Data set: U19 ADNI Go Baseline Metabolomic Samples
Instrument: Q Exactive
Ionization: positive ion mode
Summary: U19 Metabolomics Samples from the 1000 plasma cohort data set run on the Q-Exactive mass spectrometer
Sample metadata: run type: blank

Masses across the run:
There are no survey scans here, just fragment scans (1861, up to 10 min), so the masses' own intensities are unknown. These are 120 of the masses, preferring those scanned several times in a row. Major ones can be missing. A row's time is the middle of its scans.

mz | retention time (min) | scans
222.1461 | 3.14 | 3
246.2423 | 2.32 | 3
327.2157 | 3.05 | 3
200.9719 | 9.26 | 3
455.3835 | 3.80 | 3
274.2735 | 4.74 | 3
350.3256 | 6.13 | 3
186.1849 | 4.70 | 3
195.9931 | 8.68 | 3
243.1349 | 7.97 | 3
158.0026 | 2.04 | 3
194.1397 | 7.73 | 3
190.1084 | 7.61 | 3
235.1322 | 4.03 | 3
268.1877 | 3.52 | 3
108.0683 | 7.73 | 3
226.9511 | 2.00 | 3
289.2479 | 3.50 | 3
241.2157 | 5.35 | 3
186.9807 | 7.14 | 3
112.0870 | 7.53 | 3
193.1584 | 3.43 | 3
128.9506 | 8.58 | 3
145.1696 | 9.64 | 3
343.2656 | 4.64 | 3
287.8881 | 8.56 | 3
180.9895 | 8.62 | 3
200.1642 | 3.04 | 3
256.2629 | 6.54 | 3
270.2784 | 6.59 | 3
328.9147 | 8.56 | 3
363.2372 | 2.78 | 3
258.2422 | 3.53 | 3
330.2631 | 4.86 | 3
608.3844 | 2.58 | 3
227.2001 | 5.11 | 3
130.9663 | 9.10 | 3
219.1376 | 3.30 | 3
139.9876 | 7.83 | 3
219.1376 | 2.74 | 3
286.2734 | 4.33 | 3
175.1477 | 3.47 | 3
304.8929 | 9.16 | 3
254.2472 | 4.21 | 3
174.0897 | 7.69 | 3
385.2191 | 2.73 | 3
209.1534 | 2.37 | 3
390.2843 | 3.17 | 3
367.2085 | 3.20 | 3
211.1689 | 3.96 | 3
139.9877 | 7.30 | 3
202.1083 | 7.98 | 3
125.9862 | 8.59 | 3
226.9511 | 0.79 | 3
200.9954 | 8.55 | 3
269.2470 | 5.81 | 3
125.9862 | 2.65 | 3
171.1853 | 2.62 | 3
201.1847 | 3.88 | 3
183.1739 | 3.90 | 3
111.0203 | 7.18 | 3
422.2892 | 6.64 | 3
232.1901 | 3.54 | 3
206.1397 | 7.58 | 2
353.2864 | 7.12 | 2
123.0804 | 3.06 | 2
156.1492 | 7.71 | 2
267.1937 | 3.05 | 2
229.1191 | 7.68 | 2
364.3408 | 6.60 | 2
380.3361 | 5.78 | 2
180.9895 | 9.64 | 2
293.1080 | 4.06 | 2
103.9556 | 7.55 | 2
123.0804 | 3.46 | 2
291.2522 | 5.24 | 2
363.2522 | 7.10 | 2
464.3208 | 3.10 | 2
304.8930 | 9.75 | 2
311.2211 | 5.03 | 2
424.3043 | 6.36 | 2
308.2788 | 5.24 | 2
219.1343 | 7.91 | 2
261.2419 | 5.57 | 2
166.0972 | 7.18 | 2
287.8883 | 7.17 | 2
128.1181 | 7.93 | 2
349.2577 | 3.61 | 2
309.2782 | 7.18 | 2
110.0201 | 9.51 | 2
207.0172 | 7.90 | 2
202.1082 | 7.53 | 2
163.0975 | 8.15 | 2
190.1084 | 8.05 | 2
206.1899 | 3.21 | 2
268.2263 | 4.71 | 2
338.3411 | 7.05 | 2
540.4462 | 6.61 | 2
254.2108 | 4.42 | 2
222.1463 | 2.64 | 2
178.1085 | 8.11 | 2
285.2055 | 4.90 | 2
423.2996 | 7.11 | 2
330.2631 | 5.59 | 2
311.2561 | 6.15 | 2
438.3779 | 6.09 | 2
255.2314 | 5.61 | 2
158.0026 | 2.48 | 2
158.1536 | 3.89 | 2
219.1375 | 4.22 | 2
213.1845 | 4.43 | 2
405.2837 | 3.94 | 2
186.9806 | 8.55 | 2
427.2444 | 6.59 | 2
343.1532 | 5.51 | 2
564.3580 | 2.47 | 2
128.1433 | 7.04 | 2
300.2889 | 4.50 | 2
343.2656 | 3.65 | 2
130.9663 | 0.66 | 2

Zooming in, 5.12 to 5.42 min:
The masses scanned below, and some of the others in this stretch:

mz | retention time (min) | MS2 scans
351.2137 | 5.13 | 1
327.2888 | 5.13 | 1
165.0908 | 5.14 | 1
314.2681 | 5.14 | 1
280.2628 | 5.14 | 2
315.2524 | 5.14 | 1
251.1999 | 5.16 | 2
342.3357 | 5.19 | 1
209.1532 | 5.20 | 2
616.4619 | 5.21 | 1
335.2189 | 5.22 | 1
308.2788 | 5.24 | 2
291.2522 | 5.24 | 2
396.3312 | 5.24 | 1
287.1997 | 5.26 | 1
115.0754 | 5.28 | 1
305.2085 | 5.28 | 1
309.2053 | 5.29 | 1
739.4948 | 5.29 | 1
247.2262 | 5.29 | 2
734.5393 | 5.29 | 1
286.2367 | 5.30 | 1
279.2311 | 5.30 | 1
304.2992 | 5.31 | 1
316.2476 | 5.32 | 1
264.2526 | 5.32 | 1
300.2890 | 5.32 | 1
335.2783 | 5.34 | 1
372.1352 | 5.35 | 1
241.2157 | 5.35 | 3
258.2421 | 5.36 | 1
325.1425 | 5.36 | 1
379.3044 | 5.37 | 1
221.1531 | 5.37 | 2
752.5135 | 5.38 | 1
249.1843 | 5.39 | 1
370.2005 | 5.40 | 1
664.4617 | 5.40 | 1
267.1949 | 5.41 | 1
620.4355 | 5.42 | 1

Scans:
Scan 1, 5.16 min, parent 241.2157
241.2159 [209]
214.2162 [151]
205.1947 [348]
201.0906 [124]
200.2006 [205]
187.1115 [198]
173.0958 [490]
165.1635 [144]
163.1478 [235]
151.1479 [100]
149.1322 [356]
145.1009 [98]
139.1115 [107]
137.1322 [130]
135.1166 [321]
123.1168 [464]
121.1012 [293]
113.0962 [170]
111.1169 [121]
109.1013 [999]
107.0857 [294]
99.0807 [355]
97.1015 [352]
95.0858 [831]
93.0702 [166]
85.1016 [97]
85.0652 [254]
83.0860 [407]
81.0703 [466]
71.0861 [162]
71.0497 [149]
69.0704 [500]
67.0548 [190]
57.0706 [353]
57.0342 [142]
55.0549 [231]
Composition C15H29O2+; not identified further. Confidence 0.99.
Annotated peaks:
- m/z 241.2159 precursor
- m/z 205.1947 C15H25+ (loss of 2 H2O)
- m/z 165.1635 C12H21+ (loss of C3H8O2)
- m/z 163.1478 C12H19+
- m/z 151.1479 C11H19+ (loss of C4H10O2)
- m/z 139.1115 C9H15O+
- m/z 137.1322 C10H17+
- m/z 113.0962 C7H13O+
- m/z 111.1169 C8H15+
- m/z 109.1013 C8H13+
- m/z 107.0857 C8H11+
- m/z 99.0807 C6H11O+
- m/z 97.1015 C7H13+
- m/z 95.0858 C7H11+
- m/z 93.0702 C7H9+
- m/z 85.1016 C6H13+
- m/z 85.0652 C5H9O+
- m/z 83.0860 C6H11+
- m/z 81.0703 C6H9+
- m/z 71.0861 C5H11+
- m/z 71.0497 C4H7O+
- m/z 69.0704 C5H9+
- m/z 67.0548 C5H7+
- m/z 57.0706 C4H9+
- m/z 57.0342 C3H5O+
- m/z 55.0549 C4H7+

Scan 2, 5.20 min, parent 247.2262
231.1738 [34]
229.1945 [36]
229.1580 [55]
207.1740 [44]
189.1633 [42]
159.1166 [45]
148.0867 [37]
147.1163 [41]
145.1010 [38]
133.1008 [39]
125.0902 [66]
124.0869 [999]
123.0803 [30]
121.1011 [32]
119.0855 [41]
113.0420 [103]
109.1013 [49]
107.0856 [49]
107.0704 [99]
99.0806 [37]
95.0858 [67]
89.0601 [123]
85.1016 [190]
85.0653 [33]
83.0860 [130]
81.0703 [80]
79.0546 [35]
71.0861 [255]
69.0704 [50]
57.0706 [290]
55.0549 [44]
Likely formula C14H30O3 ([M+H]+, ion C14H31O3+).

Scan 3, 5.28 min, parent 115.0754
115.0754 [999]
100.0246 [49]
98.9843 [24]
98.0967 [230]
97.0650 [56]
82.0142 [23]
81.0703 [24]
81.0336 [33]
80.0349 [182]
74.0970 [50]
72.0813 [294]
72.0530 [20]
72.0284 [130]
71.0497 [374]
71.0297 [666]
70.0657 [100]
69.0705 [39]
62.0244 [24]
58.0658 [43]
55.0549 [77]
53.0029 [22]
Neutral losses: C2H4O2 to 55.0549. By mass alone: 97.0650 C6H9O+, 71.0497 C4H7O+.

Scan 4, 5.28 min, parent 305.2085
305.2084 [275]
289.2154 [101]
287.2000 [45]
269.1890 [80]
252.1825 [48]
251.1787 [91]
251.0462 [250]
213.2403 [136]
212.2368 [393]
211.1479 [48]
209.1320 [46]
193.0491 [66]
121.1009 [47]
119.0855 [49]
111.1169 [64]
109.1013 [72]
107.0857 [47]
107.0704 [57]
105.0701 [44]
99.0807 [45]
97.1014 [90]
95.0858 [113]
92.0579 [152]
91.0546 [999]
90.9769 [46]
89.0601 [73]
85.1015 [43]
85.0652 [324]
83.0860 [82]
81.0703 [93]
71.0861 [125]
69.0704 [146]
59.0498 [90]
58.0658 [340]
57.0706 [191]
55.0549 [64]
Ion formula probably C17H30NaO3+. Confidence 0.50.
Annotated peaks:
- m/z 305.2084 precursor
- m/z 119.0855 C9H11+
- m/z 111.1169 C8H15+
- m/z 109.1013 C8H13+
- m/z 107.0857 C8H11+
- m/z 107.0704 C4H11O3+
- m/z 105.0701 C8H9+
- m/z 99.0807 C6H11O+
- m/z 97.1014 C7H13+
- m/z 95.0858 C7H11+
- m/z 91.0546 C7H7+
- m/z 85.1015 C6H13+
- m/z 85.0652 C5H9O+
- m/z 83.0860 C6H11+
- m/z 81.0703 C6H9+
- m/z 71.0861 C5H11+
- m/z 69.0704 C5H9+
- m/z 59.0498 C3H7O+
- m/z 57.0706 C4H9+
- m/z 55.0549 C4H7+

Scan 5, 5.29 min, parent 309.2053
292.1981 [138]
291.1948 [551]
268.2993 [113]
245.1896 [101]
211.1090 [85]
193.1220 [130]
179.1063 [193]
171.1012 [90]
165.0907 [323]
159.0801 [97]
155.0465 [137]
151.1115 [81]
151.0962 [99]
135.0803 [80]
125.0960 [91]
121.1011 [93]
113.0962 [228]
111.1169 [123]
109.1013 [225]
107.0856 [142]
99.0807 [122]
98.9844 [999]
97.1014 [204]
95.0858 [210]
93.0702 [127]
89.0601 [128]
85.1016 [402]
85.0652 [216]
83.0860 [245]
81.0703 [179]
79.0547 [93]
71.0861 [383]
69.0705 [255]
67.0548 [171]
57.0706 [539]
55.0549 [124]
Composition C18H29O4+; not identified further. Confidence 0.99.
Annotated peaks:
- m/z 291.1948 C18H27O3+ (loss of H2O)
- m/z 245.1896 C17H25O+ (loss of CH2O2 + H2O)
- m/z 193.1220 C12H17O2+
- m/z 179.1063 C11H15O2+
- m/z 171.1012 C9H15O3+
- m/z 165.0907 C10H13O2+
- m/z 159.0801 C11H11O+
- m/z 151.1115 C10H15O+
- m/z 151.0962 C6H15O4+
- m/z 135.0803 C9H11O+
- m/z 125.0960 C8H13O+
- m/z 113.0962 C7H13O+
- m/z 111.1169 C8H15+
- m/z 109.1013 C8H13+
- m/z 107.0856 C8H11+
- m/z 99.0807 C6H11O+
- m/z 97.1014 C7H13+
- m/z 95.0858 C7H11+
- m/z 93.0702 C7H9+
- m/z 85.1016 C6H13+
- m/z 85.0652 C5H9O+
- m/z 83.0860 C6H11+
- m/z 81.0703 C6H9+
- m/z 79.0547 C6H7+
- m/z 71.0861 C5H11+
- m/z 69.0705 C5H9+
- m/z 67.0548 C5H7+
- m/z 57.0706 C4H9+
- m/z 55.0549 C4H7+

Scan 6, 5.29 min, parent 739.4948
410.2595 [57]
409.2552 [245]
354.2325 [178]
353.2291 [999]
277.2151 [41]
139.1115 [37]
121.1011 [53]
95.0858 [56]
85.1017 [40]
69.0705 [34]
Ion formula probably C39H72NaO11+.

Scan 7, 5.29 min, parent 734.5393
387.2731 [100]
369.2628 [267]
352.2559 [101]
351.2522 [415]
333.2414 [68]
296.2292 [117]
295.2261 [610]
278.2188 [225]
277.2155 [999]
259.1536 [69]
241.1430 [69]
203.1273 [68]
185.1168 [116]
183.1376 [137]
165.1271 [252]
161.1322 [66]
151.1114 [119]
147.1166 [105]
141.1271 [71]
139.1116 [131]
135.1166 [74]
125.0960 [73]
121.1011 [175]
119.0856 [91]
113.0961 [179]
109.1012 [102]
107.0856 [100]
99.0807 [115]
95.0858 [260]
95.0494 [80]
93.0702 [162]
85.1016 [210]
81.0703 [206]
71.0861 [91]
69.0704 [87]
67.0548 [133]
By mass alone: 165.1271 C11H17O+, 161.1322 C12H17+, 147.1166 C11H15+, 141.1271 C9H17O+, 139.1116 C9H15O+, 125.0960 C8H13O+, 119.0856 C9H11+, 113.0961 C7H13O+, 109.1012 C8H13+, 107.0856 C8H11+, 99.0807 C6H11O+, 95.0858 C7H11+, 95.0494 C6H7O+, 93.0702 C7H9+, 85.1016 C6H13+, 81.0703 C6H9+, 71.0861 C5H11+, 69.0704 C5H9+.

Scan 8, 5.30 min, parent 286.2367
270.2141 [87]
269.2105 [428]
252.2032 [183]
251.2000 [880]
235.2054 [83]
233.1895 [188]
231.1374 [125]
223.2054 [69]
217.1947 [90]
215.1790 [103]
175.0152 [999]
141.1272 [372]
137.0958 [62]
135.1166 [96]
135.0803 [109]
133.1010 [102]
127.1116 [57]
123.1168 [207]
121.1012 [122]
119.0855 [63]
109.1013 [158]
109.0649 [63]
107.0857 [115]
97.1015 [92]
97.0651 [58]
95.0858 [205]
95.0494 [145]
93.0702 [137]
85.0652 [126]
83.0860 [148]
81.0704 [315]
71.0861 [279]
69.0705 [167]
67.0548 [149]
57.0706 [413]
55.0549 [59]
Likely formula C16H28O3 ([M+NH4]+, ion C16H32NO3+). Confidence 0.96.
Annotated peaks:
- m/z 269.2105 C16H29O3+ (loss of NH3)
- m/z 251.2000 C16H27O2+ (loss of H2O + NH3)
- m/z 233.1895 C16H25O+ (loss of 2 H2O + NH3)
- m/z 223.2054 C15H27O+ (loss of CH5NO2)
- m/z 215.1790 C16H23+
- m/z 141.1272 C9H17O+
- m/z 137.0958 C9H13O+
- m/z 135.0803 C9H11O+
- m/z 133.1010 C10H13+
- m/z 127.1116 C8H15O+
- m/z 119.0855 C9H11+
- m/z 109.1013 C8H13+
- m/z 109.0649 C7H9O+
- m/z 107.0857 C8H11+
- m/z 97.1015 C7H13+
- m/z 97.0651 C6H9O+
- m/z 95.0858 C7H11+
- m/z 95.0494 C6H7O+
- m/z 93.0702 C7H9+
- m/z 85.0652 C5H9O+
- m/z 83.0860 C6H11+
- m/z 81.0704 C6H9+
- m/z 71.0861 C5H11+
- m/z 69.0705 C5H9+
- m/z 67.0548 C5H7+
- m/z 57.0706 C4H9+
- m/z 55.0549 C4H7+

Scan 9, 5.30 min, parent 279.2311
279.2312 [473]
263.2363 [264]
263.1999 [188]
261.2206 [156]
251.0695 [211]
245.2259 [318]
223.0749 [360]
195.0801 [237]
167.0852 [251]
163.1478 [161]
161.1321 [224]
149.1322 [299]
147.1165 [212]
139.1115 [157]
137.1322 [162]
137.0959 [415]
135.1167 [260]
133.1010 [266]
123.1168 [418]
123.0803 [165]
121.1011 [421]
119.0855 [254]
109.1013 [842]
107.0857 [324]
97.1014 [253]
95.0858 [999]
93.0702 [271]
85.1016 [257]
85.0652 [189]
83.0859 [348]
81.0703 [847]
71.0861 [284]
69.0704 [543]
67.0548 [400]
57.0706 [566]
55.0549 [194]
Composition C18H31O2+; not identified further. Confidence 1.00.
Annotated peaks:
- m/z 279.2312 precursor
- m/z 263.1999 C17H27O2+ (loss of CH4)
- m/z 261.2206 C18H29O+ (loss of H2O)
- m/z 163.1478 C12H19+
- m/z 161.1321 C12H17+
- m/z 149.1322 C11H17+
- m/z 147.1165 C11H15+
- m/z 139.1115 C9H15O+
- m/z 137.1322 C10H17+
- m/z 137.0959 C9H13O+
- m/z 133.1010 C10H13+
- m/z 123.0803 C8H11O+
- m/z 119.0855 C9H11+
- m/z 109.1013 C8H13+
- m/z 107.0857 C8H11+
- m/z 97.1014 C7H13+
- m/z 95.0858 C7H11+
- m/z 93.0702 C7H9+
- m/z 85.1016 C6H13+
- m/z 85.0652 C5H9O+
- m/z 83.0859 C6H11+
- m/z 81.0703 C6H9+
- m/z 71.0861 C5H11+
- m/z 69.0704 C5H9+
- m/z 67.0548 C5H7+
- m/z 57.0706 C4H9+
- m/z 55.0549 C4H7+

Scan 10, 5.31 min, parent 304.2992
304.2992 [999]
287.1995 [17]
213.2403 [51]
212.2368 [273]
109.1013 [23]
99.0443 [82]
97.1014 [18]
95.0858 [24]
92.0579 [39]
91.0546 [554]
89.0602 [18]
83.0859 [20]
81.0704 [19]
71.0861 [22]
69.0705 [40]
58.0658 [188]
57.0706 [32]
[M]+ of C21H38N: Benzododecinium, CCCCCCCCCCCC[N+](C)(C)Cc1ccccc1, or an isomer much like it. Confidence 0.91.
Annotated peaks:
- m/z 304.2992 precursor
- m/z 212.2368 C14H30N+ (loss of C7H8)
- m/z 109.1013 C8H13+
- m/z 95.0858 C7H11+
- m/z 91.0546 C7H7+
- m/z 69.0705 C5H9+
- m/z 58.0658 C3H8N+
- m/z 57.0706 C4H9+

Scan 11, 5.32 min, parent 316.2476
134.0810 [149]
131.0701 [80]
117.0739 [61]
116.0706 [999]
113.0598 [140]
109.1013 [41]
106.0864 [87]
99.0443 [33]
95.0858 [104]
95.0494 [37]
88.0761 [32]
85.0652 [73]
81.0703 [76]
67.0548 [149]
Composition C17H34NO4+; not identified further. Confidence 1.00.
Annotated peaks:
- m/z 131.0701 C6H11O3+
- m/z 113.0598 C6H9O2+
- m/z 109.1013 C8H13+
- m/z 95.0858 C7H11+
- m/z 85.0652 C5H9O+
- m/z 81.0703 C6H9+
- m/z 67.0548 C5H7+

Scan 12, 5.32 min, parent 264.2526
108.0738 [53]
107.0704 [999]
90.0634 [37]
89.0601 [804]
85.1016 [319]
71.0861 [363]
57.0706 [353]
Elutes with scan 2, and together they fit one molecule, C14H30O3, as [M+H]+ there and [M+NH4]+ here. The ion is then C14H34NO3+.
Annotated peaks:
- m/z 107.0704 C4H11O3+
- m/z 85.1016 C6H13+
- m/z 71.0861 C5H11+
- m/z 57.0706 C4H9+
Candidates for C14H30O3 [M+NH4]+, with the chance of each:
- 2-(2-decoxyethoxy)ethanol, CCCCCCCCCCOCCOCCO, p=0.24
- 2-[2-(8-methylnonoxy)ethoxy]ethanol, CC(C)CCCCCCCOCCOCCO, p=0.08
- 2-[2-(7-methylnonoxy)ethoxy]ethanol, CCC(C)CCCCCCOCCOCCO, p=0.04
- other, p=0.64

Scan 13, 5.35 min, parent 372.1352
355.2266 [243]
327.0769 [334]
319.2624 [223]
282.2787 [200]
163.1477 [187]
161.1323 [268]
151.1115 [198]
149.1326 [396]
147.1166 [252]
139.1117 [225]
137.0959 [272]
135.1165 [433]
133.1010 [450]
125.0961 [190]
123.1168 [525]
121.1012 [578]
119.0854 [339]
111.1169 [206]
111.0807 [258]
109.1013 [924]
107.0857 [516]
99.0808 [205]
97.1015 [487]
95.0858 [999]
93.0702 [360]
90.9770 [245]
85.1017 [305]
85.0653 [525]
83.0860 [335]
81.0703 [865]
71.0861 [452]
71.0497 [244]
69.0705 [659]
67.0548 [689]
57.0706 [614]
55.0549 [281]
By mass alone: 161.1323 C12H17+, 151.1115 C10H15O+, 149.1326 C11H17+, 147.1166 C11H15+, 139.1117 C9H15O+, 137.0959 C9H13O+, 133.1010 C10H13+, 125.0961 C8H13O+, 119.0854 C9H11+, 111.1169 C8H15+, 111.0807 C7H11O+, 109.1013 C8H13+, 107.0857 C8H11+, 99.0808 C6H11O+, 97.1015 C7H13+, 95.0858 C7H11+, 93.0702 C7H9+, 85.1017 C6H13+, 85.0653 C5H9O+, 83.0860 C6H11+, 81.0703 C6H9+, 71.0497 C4H7O+. Candidate ion formulas, none certain: C20H23NO4P+, score 0.15.

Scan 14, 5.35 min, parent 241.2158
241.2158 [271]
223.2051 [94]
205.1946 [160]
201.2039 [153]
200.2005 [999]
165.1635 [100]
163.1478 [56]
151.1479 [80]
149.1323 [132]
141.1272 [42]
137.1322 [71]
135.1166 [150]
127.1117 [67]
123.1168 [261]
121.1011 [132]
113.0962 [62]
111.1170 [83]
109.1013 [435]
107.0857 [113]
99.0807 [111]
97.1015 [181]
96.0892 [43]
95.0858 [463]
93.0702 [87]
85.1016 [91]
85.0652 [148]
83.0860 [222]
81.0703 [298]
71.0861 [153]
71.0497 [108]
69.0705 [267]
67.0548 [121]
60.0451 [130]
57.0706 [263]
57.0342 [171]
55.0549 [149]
Composition C15H29O2+; not identified further. Confidence 1.00.
Annotated peaks:
- m/z 241.2158 precursor
- m/z 223.2051 C15H27O+ (loss of H2O)
- m/z 205.1946 C15H25+ (loss of 2 H2O)
- m/z 165.1635 C12H21+ (loss of C3H8O2)
- m/z 163.1478 C12H19+
- m/z 151.1479 C11H19+ (loss of C4H10O2)
- m/z 141.1272 C9H17O+
- m/z 137.1322 C10H17+
- m/z 127.1117 C8H15O+
- m/z 113.0962 C7H13O+
- m/z 111.1170 C8H15+
- m/z 109.1013 C8H13+
- m/z 107.0857 C8H11+
- m/z 99.0807 C6H11O+
- m/z 97.1015 C7H13+
- m/z 95.0858 C7H11+
- m/z 93.0702 C7H9+
- m/z 85.1016 C6H13+
- m/z 85.0652 C5H9O+
- m/z 83.0860 C6H11+
- m/z 81.0703 C6H9+
- m/z 71.0861 C5H11+
- m/z 71.0497 C4H7O+
- m/z 69.0705 C5H9+
- m/z 67.0548 C5H7+
- m/z 57.0706 C4H9+
- m/z 57.0342 C3H5O+
- m/z 55.0549 C4H7+

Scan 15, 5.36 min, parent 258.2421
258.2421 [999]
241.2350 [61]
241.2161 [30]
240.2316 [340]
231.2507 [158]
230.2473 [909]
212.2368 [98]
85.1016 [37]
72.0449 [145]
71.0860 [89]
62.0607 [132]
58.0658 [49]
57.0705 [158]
Likely formula C15H31NO2 ([M+H]+, ion C15H32NO2+). Confidence 0.93. Likely class: Carboxylic acids and derivatives.
Annotated peaks:
- m/z 258.2421 precursor
- m/z 240.2316 C15H30NO+ (loss of H2O)
- m/z 230.2473 C14H32NO+ (loss of CO)
- m/z 212.2368 C14H30N+ (loss of CH2O2)
- m/z 85.1016 C6H13+
- m/z 72.0449 C3H6NO+
- m/z 71.0860 C5H11+
- m/z 62.0607 C2H8NO+
- m/z 58.0658 C3H8N+
- m/z 57.0705 C4H9+
Candidates for C15H31NO2 [M+H]+, with the chance of each:
- CCCCCCCCCCCCN(C=O)CCO (in silico), p=0.20
- other, p=0.80

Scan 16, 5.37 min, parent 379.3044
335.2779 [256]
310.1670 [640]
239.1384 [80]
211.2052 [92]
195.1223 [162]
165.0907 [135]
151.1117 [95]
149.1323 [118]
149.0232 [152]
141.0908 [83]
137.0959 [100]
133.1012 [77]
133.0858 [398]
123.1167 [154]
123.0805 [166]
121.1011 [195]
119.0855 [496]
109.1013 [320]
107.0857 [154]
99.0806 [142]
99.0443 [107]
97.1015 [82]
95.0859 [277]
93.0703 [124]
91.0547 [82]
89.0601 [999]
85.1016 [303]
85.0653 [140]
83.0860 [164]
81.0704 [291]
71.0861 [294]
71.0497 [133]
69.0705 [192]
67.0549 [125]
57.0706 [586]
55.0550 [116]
Ion formula probably C20H43O6+. This ion alone may not settle the call. Confidence 0.65.
Annotated peaks:
- m/z 195.1223 C8H19O5+
- m/z 165.0907 C10H13O2+
- m/z 151.1117 C10H15O+
- m/z 149.1323 C11H17+
- m/z 141.0908 C8H13O2+
- m/z 137.0959 C9H13O+
- m/z 133.1012 C10H13+
- m/z 133.0858 C6H13O3+
- m/z 123.0805 C8H11O+
- m/z 119.0855 C9H11+
- m/z 109.1013 C8H13+
- m/z 107.0857 C8H11+
- m/z 99.0806 C6H11O+
- m/z 99.0443 C5H7O2+
- m/z 97.1015 C7H13+
- m/z 95.0859 C7H11+
- m/z 93.0703 C7H9+
- m/z 91.0547 C7H7+
- m/z 89.0601 C4H9O2+
- m/z 85.1016 C6H13+
- m/z 85.0653 C5H9O+
- m/z 83.0860 C6H11+
- m/z 81.0704 C6H9+
- m/z 71.0861 C5H11+
- m/z 71.0497 C4H7O+
- m/z 69.0705 C5H9+
- m/z 67.0549 C5H7+
- m/z 57.0706 C4H9+
- m/z 55.0550 C4H7+

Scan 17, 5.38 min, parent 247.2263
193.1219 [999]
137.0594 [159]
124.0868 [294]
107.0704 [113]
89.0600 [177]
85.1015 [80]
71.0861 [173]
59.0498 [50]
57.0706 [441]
Ion formula probably C14H31O3+.

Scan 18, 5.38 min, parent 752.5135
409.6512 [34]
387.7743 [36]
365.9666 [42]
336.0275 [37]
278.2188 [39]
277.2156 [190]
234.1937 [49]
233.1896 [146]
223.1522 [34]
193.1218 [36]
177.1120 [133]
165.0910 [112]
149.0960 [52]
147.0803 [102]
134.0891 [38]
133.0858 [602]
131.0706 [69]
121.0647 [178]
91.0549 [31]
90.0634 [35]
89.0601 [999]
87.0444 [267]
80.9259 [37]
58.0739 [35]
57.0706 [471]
Likely CC(C)(C)CC(C)(C)c1ccc(OCCOCCOCCOCCOCCOCCOCCOCCOCCOCCOCCOCCO)cc1 (C38H70O13, [M+NH4]+). Confidence 0.75.
Annotated peaks:
- m/z 277.2156 C18H29O2+ (*CCOCCOc1ccc(C(C)(C)CC(C)(C)C)cc1)
- m/z 233.1896 C16H25O+ (*CCOc1ccc(C(C)(C)CC(C)(C)C)cc1)
- m/z 177.1120 C8H17O4+ (*CCOCCOCCOCCO)
- m/z 165.0910 C10H13O2+
- m/z 149.0960 C10H13O+
- m/z 147.0803 C10H11O+
- m/z 133.0858 C6H13O3+ (*CCOCCOCCO)
- m/z 131.0706 C6H11O3+
- m/z 121.0647 C8H9O+
- m/z 89.0601 C4H9O2+ (*CCOCCO)
- m/z 87.0444 C4H7O2+
- m/z 57.0706 C4H9+ (*C(C)(C)C)
Candidates for C38H70O13 [M+NH4]+, with the chance of each:
- CC(C)(C)CC(C)(C)c1ccc(OCCOCCOCCOCCOCCOCCOCCOCCOCCOCCOCCOCCO)cc1, p=0.75
- CCCCCCCCc1ccc(OCCOCCOCCOCCOCCOCCOCCOCCOCCOCCOCCOCCO)cc1, p=0.04
- other, p=0.21

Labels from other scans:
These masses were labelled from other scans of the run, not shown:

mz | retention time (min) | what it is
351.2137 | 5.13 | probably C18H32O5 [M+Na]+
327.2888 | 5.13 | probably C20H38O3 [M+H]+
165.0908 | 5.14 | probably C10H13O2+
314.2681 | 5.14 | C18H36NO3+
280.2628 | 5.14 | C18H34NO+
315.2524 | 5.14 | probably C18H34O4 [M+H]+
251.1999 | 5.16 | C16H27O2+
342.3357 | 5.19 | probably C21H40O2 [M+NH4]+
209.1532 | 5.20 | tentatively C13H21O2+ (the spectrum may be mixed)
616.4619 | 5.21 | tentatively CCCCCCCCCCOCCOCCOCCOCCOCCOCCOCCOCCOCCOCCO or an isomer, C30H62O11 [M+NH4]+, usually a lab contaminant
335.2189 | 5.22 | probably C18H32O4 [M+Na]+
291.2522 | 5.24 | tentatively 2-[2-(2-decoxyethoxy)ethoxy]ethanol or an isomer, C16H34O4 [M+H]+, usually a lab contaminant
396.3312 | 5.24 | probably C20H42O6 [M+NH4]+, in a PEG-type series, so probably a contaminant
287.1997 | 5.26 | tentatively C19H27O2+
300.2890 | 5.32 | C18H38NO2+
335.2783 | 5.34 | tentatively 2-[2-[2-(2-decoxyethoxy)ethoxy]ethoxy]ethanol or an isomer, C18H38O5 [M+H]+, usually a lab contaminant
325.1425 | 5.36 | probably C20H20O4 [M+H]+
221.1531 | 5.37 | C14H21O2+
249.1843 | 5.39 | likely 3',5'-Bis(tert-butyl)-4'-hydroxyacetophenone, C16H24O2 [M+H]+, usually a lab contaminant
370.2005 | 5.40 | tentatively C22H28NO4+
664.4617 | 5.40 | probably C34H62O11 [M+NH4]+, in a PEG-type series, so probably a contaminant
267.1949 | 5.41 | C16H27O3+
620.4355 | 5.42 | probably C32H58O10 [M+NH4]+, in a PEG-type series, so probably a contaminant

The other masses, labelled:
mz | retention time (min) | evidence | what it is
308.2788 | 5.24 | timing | probably [M+NH4]+ of the molecule that gives 291.2522 (tentatively 2-[2-(2-decoxyethoxy)ethoxy]ethanol or an isomer), usually a lab contaminant
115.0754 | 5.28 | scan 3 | no label
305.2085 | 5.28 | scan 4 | tentatively C17H30NaO3+
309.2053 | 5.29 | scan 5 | C18H29O4+
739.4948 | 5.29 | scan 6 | tentatively C39H72NaO11+
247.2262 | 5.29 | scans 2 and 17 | probably C14H30O3 [M+H]+
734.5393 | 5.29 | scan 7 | no label
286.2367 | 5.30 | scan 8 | probably C16H28O3 [M+NH4]+
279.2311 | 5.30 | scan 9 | C18H31O2+
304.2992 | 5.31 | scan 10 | Benzododecinium or an isomer, C21H38N [M]+, usually a lab contaminant
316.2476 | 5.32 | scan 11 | C17H34NO4+
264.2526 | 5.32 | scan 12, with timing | probably [M+NH4]+ of the molecule that gives 247.2262 (C14H30O3)
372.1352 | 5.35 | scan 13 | no label
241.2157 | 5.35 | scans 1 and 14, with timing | probably [M+H-NH3]+ of the molecule that gives 258.2421 (C15H31NO2)
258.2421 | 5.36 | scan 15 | probably C15H31NO2 [M+H]+
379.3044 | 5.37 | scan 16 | tentatively C20H43O6+
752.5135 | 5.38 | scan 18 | likely CC(C)(C)CC(C)(C)c1ccc(OCCOCCOCCOCCOCCOCCOCCOCCOCCOCCOCCOCCO)cc1, C38H70O13 [M+NH4]+, usually a lab contaminant

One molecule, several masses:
- At 5.24 min, 2 masses probably come from one molecule, tentatively 2-[2-(2-decoxyethoxy)ethoxy]ethanol or an isomer (C16H34O4), usually a lab contaminant: 291.2522 [M+H]+ and 308.2788 [M+NH4]+.
- At 5.29 min, 2 masses probably come from one molecule, C14H30O3: 247.2262 [M+H]+ and 264.2526 [M+NH4]+.
- At 5.36 min, 2 masses probably come from one molecule, C15H31NO2: 258.2421 [M+H]+ and 241.2157 [M+H-NH3]+.